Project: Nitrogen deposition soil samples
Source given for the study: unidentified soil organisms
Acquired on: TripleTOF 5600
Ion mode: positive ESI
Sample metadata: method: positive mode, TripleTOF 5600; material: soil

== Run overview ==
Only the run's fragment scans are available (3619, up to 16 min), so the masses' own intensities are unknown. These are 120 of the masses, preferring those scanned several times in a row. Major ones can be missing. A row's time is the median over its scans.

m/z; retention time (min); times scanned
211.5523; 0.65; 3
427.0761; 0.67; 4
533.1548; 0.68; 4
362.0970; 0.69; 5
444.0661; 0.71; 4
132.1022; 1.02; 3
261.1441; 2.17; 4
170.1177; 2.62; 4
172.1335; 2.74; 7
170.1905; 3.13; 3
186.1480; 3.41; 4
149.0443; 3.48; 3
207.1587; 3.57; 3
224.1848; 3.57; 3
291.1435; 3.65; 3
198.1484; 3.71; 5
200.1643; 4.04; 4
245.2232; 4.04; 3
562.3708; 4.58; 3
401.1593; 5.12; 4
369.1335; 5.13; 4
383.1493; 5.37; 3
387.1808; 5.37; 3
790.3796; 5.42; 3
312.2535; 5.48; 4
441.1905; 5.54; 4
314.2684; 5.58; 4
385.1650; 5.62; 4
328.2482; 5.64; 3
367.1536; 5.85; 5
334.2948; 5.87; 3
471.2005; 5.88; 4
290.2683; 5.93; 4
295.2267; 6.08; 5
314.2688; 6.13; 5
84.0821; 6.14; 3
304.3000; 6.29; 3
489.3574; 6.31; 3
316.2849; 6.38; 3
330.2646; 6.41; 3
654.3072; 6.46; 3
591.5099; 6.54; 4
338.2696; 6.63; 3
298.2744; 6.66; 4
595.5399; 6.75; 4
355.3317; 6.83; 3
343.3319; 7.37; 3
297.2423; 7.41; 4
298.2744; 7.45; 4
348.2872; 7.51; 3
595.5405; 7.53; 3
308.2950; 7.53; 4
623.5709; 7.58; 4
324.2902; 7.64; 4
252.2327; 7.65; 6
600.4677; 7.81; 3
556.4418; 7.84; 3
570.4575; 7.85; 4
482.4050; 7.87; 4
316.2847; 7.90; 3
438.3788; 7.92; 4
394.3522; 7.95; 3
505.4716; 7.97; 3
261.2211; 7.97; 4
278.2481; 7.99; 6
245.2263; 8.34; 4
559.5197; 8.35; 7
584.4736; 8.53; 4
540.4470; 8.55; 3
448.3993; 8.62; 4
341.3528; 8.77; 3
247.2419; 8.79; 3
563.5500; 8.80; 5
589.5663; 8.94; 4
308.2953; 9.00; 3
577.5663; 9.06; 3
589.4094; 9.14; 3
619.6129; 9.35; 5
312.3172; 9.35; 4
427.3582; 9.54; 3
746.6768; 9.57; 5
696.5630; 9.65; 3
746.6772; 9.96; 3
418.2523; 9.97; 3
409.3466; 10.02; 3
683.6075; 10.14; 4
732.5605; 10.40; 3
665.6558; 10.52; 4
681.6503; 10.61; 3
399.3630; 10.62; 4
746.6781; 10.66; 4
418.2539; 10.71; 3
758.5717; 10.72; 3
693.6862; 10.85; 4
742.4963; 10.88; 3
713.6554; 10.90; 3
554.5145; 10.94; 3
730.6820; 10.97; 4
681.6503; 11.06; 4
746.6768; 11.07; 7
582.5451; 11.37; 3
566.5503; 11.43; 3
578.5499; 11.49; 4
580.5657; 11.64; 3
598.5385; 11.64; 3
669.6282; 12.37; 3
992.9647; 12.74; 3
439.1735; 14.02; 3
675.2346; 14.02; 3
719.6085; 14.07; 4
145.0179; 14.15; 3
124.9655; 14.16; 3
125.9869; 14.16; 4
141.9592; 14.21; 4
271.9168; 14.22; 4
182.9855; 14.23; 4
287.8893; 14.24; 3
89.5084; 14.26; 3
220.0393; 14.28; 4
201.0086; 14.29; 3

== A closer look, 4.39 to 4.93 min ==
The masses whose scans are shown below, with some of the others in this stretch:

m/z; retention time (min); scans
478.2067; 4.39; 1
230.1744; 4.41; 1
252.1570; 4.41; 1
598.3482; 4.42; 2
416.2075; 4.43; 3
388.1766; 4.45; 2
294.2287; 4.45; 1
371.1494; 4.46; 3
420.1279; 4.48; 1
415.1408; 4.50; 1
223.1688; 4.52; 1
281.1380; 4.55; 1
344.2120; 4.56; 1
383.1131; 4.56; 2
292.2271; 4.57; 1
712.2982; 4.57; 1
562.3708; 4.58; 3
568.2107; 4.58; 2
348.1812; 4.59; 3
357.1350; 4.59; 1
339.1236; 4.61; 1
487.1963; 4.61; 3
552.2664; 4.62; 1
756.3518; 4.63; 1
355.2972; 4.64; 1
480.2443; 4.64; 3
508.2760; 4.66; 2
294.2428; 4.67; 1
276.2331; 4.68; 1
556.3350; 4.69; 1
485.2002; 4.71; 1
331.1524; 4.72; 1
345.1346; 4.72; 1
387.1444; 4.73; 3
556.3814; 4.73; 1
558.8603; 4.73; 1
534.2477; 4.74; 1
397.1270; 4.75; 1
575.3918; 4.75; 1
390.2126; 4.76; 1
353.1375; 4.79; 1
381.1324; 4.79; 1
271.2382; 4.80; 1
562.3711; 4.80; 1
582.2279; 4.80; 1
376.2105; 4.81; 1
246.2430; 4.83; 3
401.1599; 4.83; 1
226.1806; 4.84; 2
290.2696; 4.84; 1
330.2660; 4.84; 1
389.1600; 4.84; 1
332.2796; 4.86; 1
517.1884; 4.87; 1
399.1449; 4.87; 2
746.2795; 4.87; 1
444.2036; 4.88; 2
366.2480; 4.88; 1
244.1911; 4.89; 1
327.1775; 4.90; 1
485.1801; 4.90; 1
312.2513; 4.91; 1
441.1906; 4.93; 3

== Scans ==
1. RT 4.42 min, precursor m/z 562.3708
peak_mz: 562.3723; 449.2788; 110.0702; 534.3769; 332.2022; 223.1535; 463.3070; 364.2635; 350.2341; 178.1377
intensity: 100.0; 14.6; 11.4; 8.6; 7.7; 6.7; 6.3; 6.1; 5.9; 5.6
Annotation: Precursor loses CO to 534.3769.

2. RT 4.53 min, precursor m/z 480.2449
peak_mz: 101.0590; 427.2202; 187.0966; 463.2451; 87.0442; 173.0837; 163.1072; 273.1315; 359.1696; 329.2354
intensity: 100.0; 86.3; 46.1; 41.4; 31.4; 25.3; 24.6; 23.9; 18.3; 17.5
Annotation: Low-mass fragments fit 163.1072 C6H15N2O3+, 87.0442 C4H7O2+.

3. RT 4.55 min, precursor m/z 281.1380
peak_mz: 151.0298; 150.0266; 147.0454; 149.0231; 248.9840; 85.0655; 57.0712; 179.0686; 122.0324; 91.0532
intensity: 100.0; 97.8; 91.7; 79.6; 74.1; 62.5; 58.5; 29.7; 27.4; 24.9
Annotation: Tentative composition C15H21O5+. This scan alone may not settle the call.

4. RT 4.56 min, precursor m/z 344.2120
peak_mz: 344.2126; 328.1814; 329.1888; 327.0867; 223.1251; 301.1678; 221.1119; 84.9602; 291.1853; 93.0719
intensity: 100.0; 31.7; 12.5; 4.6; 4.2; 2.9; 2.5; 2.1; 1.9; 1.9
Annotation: Ion C23H26N3+, likely [M+H]+ of C23H25N3; structure open. This scan alone may not settle the call. Estimated probability 0.78.
Fragment ions: 291.1853 C20H23N2+ (C3H3N lost); 328.1814 C22H22N3+ (CH4 lost); 329.1888 C22H23N3+•; 344.2126 precursor
Candidates for C23H25N3 [M+H]+, with the chance of each: Methyl violet 2B free base, CN(C)c1ccc(C(=C2C=CC(=N)C=C2)c2ccc(N(C)C)cc2)cc1: 0.30; other: 0.70

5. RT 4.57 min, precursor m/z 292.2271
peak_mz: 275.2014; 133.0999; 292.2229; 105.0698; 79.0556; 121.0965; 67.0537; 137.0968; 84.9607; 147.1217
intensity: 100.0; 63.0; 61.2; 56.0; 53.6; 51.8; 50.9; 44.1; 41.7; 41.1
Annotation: Precursor loses NH3 to 275.2014. Low-mass fragments fit 137.0968 C9H13O+, 105.0698 C8H9+, 67.0537 C5H7+.

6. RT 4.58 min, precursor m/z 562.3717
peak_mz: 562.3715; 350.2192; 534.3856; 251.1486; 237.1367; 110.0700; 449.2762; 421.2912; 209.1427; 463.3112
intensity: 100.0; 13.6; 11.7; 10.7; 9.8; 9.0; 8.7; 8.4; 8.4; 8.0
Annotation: Tentative composition C28H48N7O5+. Estimated probability 0.58.
Fragment ions: 209.1427 C12H19NO2+•; 237.1367 C13H19NO3+•; 350.2192 C17H28N5O3+; 421.2912 C21H37N6O3+; 449.2762 C23H37N4O5+; 562.3715 precursor
Candidates for C28H47N7O5 [M+H]+, with the chance of each: CCC(C)C1NC(=O)C(C(C)C)NC(=O)C(Cc2cnc[nH]2)NC(=O)C(C(C)C)NC(=O)C(CC(C)C)NC1=O (in silico): 0.11; other: 0.89

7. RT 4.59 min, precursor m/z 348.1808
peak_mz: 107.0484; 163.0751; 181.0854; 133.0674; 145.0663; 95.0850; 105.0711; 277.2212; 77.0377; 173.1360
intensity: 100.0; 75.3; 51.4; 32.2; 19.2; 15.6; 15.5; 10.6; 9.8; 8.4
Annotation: [M+NH4]+ of C19H22O5; best candidate, uncertain: OCC(O)COc1ccc(Cc2ccc(OCC3CO3)cc2)cc1. Estimated probability 0.60.
Fragment ions: 77.0377 C6H5+; 95.0850 C7H11+; 107.0484 C7H7O+; 163.0751 C10H11O2+; 181.0854 C10H13O3+
Candidates for C19H22O5 [M+NH4]+, with the chance of each: OCC(O)COc1ccc(Cc2ccc(OCC3CO3)cc2)cc1: 0.60; other: 0.40

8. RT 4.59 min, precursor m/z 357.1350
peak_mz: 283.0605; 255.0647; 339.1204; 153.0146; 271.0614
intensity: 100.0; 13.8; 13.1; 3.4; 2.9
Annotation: Ion C20H21O6+, likely [M+H]+ of C20H20O6; structure open. Estimated probability 0.81.
Fragment ions: 255.0647 C15H11O4+; 283.0605 C16H11O5+ (C4H10O lost)

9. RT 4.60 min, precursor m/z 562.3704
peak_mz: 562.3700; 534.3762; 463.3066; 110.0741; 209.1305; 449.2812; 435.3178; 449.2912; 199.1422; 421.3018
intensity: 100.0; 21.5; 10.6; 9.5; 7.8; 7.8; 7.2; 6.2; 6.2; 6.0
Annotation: Ion C28H48N7O5+, likely [M+H]+ of C28H47N7O5; structure open. Estimated probability 0.72. Likely class: Carboxylic acids and derivatives. This scan alone may not settle the call.
Fragment ions: 449.2812 C26H35N5O2+•; 449.2912 C27H37N4O2+; 534.3762 C27H48N7O4+ (CO lost); 562.3700 precursor

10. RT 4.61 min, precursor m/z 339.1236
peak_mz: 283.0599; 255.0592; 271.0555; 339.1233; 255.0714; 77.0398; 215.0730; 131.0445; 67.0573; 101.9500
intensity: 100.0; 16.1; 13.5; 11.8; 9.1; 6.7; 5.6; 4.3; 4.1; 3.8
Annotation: Elutes with scan 8, and together they fit one molecule, C20H20O6, as [M+H]+ there and [M+H-H2O]+ here. So this ion is probably C20H19O5+.
Fragment ions: 283.0599 C16H11O5+ (C4H8 lost); 339.1233 precursor

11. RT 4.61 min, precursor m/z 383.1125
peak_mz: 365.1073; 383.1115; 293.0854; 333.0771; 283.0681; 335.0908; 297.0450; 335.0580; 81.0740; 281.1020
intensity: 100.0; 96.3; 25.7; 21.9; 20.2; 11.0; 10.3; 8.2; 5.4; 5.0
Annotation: Tentative composition C21H19O7+. This scan alone may not settle the call.

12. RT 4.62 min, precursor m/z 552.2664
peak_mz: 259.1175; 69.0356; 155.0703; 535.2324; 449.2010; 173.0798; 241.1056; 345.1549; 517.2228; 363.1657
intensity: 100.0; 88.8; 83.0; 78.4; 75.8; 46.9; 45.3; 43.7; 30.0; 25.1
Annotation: Tentative composition C24H42NO13+. Another ion of the same compound would help confirm this. Estimated probability 0.69.
Fragment ions: 155.0703 C8H11O3+; 259.1175 C12H19O6+; 345.1549 C16H25O8+; 363.1657 C16H27O9+; 449.2010 C20H33O11+

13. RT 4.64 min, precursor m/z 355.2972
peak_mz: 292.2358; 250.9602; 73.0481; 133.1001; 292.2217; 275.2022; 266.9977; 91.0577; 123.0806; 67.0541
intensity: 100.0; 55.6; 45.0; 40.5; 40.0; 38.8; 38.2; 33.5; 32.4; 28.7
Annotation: Low-mass fragments fit 67.0541 C5H7+.

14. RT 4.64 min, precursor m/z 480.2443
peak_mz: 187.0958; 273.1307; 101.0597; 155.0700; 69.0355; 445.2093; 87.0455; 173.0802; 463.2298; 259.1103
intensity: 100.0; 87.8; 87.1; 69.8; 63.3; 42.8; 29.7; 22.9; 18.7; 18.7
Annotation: Ion C21H38NO11+, likely [M+NH4]+ of C21H34O11; structure open. Estimated probability 0.95. Likely class: Carboxylic acids and derivatives.
Fragment ions: 101.0597 C5H9O2+; 155.0700 C8H11O3+; 173.0802 C8H13O4+; 187.0958 C9H15O4+; 445.2093 C21H33O10+ (H2O + NH3 lost)
Candidates for C21H34O11 [M+NH4]+, with the chance of each: COC(=O)CC(C)OC(=O)CC(C)OC(=O)CC(C)OC(=O)CC(C)OC(=O)CC(C)O (in silico): 0.12; COC(C)CC(=O)OC(C)CC(=O)OC(C)CC(=O)OC(C)CC(=O)OC(C)CC(=O)O (in silico): 0.05; other: 0.83

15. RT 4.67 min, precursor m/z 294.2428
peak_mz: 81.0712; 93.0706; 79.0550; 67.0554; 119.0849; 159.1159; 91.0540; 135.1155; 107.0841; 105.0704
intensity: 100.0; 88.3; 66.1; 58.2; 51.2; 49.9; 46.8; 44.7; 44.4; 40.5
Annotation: Ion formula C18H32NO2+; adduct and structure open.

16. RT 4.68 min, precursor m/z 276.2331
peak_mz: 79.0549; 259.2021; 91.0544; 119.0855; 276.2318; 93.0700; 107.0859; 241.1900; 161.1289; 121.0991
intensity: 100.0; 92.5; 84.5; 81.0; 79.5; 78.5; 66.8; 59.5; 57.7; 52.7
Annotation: Ion formula C18H30NO+; adduct and structure open. This scan alone may not settle the call.

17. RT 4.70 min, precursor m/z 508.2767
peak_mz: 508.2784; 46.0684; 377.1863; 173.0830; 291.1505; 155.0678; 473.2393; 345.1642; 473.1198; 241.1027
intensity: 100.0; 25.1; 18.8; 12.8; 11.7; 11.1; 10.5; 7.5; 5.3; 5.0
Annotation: Precursor loses H2O + NH3 to 473.2393.

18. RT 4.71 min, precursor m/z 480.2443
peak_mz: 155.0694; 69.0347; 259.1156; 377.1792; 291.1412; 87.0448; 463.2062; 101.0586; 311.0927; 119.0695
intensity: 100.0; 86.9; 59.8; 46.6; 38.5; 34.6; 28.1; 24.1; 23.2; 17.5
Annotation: Ion formula C21H38NO11+; adduct and structure open. This scan alone may not settle the call.

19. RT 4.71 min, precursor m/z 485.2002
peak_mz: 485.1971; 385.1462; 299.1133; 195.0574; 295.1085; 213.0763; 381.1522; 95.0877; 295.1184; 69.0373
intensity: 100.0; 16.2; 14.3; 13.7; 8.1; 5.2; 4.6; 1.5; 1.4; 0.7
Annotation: Elutes with scan 14, and the two masses fit one molecule, C21H34O11, as [M+NH4]+ there and [M+Na]+ here. That would make the ion C21H34NaO11+.
Fragment ions: 213.0763 C10H13O5+; 295.1184 C15H19O6+; 299.1133 C14H19O7+; 381.1522 C17H26NaO8+; 385.1462 C16H26NaO9+; 485.1971 precursor
Candidates for C21H34O11 [M+Na]+, with the chance of each: COC(=O)CC(C)OC(=O)CC(C)OC(=O)CC(C)OC(=O)CC(C)OC(=O)CC(C)O (in silico): 0.23; other: 0.77

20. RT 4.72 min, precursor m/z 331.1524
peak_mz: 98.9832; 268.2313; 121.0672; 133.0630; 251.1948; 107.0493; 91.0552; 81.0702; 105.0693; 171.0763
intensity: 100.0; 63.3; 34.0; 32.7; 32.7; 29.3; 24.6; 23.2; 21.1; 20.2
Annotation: Tentative composition C19H23O5+. This scan alone may not settle the call.

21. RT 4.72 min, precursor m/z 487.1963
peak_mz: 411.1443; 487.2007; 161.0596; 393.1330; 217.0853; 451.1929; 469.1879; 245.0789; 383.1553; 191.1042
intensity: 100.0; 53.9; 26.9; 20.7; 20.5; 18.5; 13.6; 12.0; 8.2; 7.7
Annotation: Tentative composition C21H34NaO11+. The selected precursor is its M+2 isotope peak.

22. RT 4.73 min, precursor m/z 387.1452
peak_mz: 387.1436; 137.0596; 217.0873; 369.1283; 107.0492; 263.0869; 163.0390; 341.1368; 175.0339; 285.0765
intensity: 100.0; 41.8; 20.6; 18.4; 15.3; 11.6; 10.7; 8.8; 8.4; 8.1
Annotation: Tentative composition C21H23O7+. Estimated probability 0.60.
Fragment ions: 107.0492 C7H7O+; 137.0596 C8H9O2+; 163.0390 C9H7O3+; 217.0873 C13H13O3+; 285.0765 C16H13O5+; 341.1368 C20H21O5+ (CH2O2 lost); 387.1436 precursor

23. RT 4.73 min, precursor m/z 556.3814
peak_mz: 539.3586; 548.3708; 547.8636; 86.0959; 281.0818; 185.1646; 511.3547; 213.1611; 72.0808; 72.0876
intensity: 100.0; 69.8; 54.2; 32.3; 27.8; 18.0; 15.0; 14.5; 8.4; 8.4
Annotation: Low-mass fragments fit 86.0959 C5H12N+, 72.0808 C4H10N+. Commonly read as 86.0959 (leucine or isoleucine immonium), though other structures fit.

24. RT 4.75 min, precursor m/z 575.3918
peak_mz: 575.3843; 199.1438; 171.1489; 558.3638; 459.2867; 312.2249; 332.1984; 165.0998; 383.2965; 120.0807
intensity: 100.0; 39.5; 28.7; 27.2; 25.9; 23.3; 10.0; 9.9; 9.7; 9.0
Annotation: Precursor loses NH3 to 558.3638. Low-mass fragments fit 120.0807 C8H10N+. Commonly read as 120.0807 (phenylalanine immonium), though other structures fit.

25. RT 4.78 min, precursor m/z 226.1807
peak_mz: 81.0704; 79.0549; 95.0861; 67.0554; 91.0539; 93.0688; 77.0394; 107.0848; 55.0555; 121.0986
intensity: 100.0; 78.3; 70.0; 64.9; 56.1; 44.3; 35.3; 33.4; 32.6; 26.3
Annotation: Ion formula C13H24NO2+; adduct and structure open. Estimated probability 1.00.
Fragment ions: 77.0394 C6H5+; 79.0549 C6H7+; 81.0704 C6H9+; 91.0539 C7H7+; 95.0861 C7H11+; 107.0848 C8H11+

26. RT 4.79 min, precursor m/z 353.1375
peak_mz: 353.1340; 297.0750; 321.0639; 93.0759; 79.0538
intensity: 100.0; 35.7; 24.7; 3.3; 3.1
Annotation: Ion formula C19H22NaO5+; adduct and structure open. Another ion of the same compound would help confirm this. Estimated probability 0.91.
Fragment ions: 79.0538 C6H7+; 297.0750 C15H14NaO5+ (C4H8 lost); 353.1340 precursor

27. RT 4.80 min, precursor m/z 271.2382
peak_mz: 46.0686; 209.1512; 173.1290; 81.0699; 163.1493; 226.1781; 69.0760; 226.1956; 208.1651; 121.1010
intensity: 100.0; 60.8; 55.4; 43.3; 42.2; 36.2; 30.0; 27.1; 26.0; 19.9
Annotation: Low-mass fragments fit 121.1010 C9H13+, 81.0699 C6H9+.

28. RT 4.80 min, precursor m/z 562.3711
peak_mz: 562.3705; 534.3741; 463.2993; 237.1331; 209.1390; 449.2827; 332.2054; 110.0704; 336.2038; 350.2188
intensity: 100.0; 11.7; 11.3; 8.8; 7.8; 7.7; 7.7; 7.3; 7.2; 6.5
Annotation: Ion C28H48N7O5+, likely [M+H]+ of C28H47N7O5; structure open. Estimated probability 0.76. Likely class: Carboxylic acids and derivatives.
Fragment ions: 110.0704 C5H8N3+; 332.2054 C12H26N7O4+; 336.2038 C16H26N5O3+; 350.2188 C17H28N5O3+; 534.3741 C27H48N7O4+ (CO lost); 562.3705 precursor

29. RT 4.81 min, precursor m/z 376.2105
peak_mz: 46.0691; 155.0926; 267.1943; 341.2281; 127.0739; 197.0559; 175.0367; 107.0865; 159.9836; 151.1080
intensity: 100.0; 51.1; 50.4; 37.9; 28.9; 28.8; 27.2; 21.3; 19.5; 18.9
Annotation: Low-mass fragments fit 155.0926 C6H11N4O+, 107.0865 C8H11+.

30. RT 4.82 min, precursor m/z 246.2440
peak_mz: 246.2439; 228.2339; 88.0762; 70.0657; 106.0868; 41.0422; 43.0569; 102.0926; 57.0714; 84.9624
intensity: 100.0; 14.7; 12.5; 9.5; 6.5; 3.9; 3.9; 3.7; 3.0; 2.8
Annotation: Ion formula C14H32NO2+; adduct and structure open. Estimated probability 1.00.
Fragment ions: 228.2339 C14H30NO+ (H2O lost); 246.2439 precursor

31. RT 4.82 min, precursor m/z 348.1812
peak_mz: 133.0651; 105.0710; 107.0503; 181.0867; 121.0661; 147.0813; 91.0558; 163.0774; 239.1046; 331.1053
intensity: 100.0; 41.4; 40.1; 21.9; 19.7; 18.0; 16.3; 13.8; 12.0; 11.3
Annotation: Ion C19H26NO5+, likely [M+NH4]+ of C19H22O5; structure open. Estimated probability 0.72.
Fragment ions: 105.0710 C8H9+; 107.0503 C7H7O+; 133.0651 C9H9O+; 147.0813 C10H11O+; 181.0867 C10H13O3+
Candidates for C19H22O5 [M+NH4]+, with the chance of each: OCC(O)COc1ccc(Cc2ccc(OCC3CO3)cc2)cc1: 0.18; OCC(O)COc1ccccc1Cc1ccccc1OCC1CO1: 0.06; OCC(O)COc1ccccc1Cc1ccc(OCC2CO2)cc1: 0.05; other: 0.71

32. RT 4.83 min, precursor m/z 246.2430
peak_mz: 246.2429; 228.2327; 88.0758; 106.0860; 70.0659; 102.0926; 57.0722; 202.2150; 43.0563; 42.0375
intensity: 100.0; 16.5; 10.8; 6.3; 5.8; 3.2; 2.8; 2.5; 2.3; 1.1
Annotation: Ion formula C14H32NO2+; adduct and structure open. This scan alone may not settle the call. Estimated probability 0.98.
Fragment ions: 70.0659 C4H8N+; 88.0758 C4H10NO+; 106.0860 C4H12NO2+; 228.2327 C14H30NO+ (H2O lost); 246.2429 precursor
Candidates, with the chance of each: 2-[decyl(2-hydroxyethyl)amino]ethanol, CCCCCCCCCCN(CCO)CCO as [M+H]+: 0.47; Myristic acid, CCCCCCCCCCCCCC(=O)O as [M+NH4]+: 0.15; 2-[2-hydroxyethyl(8-methylnonyl)amino]ethanol, CC(C)CCCCCCCN(CCO)CCO as [M+H]+: 0.03; other: 0.35

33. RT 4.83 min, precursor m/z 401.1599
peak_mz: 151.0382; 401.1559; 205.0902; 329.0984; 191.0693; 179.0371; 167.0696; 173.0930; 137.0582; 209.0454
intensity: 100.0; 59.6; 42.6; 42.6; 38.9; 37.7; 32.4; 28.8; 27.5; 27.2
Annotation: Not annotated.

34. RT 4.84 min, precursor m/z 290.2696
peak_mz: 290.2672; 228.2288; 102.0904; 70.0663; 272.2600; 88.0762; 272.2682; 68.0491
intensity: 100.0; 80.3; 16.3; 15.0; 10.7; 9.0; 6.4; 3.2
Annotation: Ion formula C16H36NO3+; adduct and structure open. This scan alone may not settle the call.

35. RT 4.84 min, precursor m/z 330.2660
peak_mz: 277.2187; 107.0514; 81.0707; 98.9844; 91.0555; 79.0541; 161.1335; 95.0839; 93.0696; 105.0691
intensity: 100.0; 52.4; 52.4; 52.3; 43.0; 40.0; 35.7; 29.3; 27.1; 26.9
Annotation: Tentative composition C18H36NO4+. Another ion of the same compound would help confirm this.

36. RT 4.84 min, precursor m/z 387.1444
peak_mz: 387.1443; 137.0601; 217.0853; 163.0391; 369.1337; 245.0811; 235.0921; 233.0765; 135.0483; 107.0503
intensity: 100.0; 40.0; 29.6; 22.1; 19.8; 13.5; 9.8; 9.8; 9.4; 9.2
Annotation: Ion C21H23O7+, likely [M+H]+ of C21H22O7; structure open. Estimated probability 0.93.
Fragment ions: 107.0503 C7H7O+; 137.0601 C8H9O2+; 163.0391 C9H7O3+; 217.0853 C13H13O3+; 245.0811 C14H13O4+; 369.1337 C21H21O6+ (H2O lost); 387.1443 precursor

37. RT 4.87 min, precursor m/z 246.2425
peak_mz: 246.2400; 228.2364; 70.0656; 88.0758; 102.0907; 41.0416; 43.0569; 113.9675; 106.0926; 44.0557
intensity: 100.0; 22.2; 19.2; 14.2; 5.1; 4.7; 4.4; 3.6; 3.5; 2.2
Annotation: Low-mass fragments fit 88.0758 C4H10NO+.

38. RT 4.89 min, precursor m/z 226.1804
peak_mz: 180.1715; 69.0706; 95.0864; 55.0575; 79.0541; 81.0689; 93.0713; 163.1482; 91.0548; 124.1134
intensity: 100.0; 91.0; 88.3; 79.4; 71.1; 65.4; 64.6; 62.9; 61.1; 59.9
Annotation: Ion formula C13H24NO2+; adduct and structure open.

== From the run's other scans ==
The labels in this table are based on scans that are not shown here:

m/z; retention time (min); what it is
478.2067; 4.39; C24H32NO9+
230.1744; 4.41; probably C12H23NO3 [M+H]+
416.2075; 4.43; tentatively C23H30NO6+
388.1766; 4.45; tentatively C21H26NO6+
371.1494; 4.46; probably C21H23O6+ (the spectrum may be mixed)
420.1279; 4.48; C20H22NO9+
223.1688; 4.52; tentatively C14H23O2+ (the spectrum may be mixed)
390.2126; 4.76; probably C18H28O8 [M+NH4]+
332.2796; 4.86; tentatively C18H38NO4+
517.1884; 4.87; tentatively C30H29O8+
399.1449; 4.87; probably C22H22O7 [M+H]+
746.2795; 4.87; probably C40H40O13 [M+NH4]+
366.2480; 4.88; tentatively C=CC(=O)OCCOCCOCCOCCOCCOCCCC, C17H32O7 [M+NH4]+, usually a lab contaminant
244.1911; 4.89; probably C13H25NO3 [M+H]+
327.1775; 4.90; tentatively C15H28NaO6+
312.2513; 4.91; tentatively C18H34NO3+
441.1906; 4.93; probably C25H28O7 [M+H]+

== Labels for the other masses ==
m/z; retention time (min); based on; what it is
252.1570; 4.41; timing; probably [M+Na]+ of the molecule that gives 230.1744 (C12H23NO3)
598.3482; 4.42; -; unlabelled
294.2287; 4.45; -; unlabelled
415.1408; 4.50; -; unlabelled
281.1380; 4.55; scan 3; tentatively C15H21O5+
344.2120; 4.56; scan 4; probably C23H25N3 [M+H]+
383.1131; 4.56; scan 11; tentatively C21H19O7+
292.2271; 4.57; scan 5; unlabelled
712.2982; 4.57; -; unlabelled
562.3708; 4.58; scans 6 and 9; probably C28H47N7O5 [M+H]+
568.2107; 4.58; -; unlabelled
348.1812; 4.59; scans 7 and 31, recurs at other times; tentatively OCC(O)COc1ccc(Cc2ccc(OCC3CO3)cc2)cc1, C19H22O5 [M+NH4]+ (perhaps background, or a peak's tail)
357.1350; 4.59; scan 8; probably C20H20O6 [M+H]+
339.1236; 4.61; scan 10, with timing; probably [M+H-H2O]+ of the molecule that gives 357.1350 (C20H20O6)
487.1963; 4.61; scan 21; perhaps an isotope peak of C21H34NaO11+
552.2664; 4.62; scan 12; tentatively C24H42NO13+
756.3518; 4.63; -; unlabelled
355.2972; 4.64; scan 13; unlabelled
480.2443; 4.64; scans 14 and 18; probably C21H34O11 [M+NH4]+
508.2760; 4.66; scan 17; unlabelled
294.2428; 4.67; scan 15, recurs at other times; probably C18H32NO2+ (perhaps background, or a peak's tail)
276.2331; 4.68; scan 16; probably C18H30NO+
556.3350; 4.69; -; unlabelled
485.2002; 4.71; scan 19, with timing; probably [M+Na]+ of the molecule that gives 480.2443 (C21H34O11)
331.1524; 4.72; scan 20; tentatively C19H23O5+
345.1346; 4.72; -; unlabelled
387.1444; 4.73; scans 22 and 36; probably C21H22O7 [M+H]+
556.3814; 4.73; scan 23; unlabelled
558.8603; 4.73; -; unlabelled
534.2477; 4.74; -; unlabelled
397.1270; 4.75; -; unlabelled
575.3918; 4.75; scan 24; unlabelled
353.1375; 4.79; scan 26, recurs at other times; probably C19H22NaO5+ (perhaps background, or a peak's tail)
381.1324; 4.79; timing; probably [M+H-H2O]+ of the molecule that gives 399.1449 (C22H22O7)
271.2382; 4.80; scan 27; unlabelled
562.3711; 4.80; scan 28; probably C28H47N7O5 [M+H]+
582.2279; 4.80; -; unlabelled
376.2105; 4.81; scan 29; unlabelled
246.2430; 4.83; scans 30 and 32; C14H32NO2+
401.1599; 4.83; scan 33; unlabelled
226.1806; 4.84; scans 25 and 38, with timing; probably [M+H-H2O]+ of the molecule that gives 244.1911 (C13H25NO3)
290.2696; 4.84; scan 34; probably C16H36NO3+
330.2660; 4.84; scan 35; tentatively C18H36NO4+
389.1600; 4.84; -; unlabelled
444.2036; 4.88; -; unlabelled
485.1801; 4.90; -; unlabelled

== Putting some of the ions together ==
- At 4.41 min, 2 masses probably come from one molecule, C12H23NO3: 230.1744 [M+H]+ and 252.1570 [M+Na]+.
- At 4.59 min, 2 masses probably come from one molecule, C20H20O6: 357.1350 [M+H]+ and 339.1236 [M+H-H2O]+.
- At 4.64 min, 2 masses probably come from one molecule, C21H34O11: 480.2443 [M+NH4]+ and 485.2002 [M+Na]+.
- At 4.87 min, 2 masses probably come from one molecule, C22H22O7: 399.1449 [M+H]+ and 381.1324 [M+H-H2O]+.
- At 4.89 min, 2 masses probably come from one molecule, C13H25NO3: 244.1911 [M+H]+ and 226.1806 [M+H-H2O]+.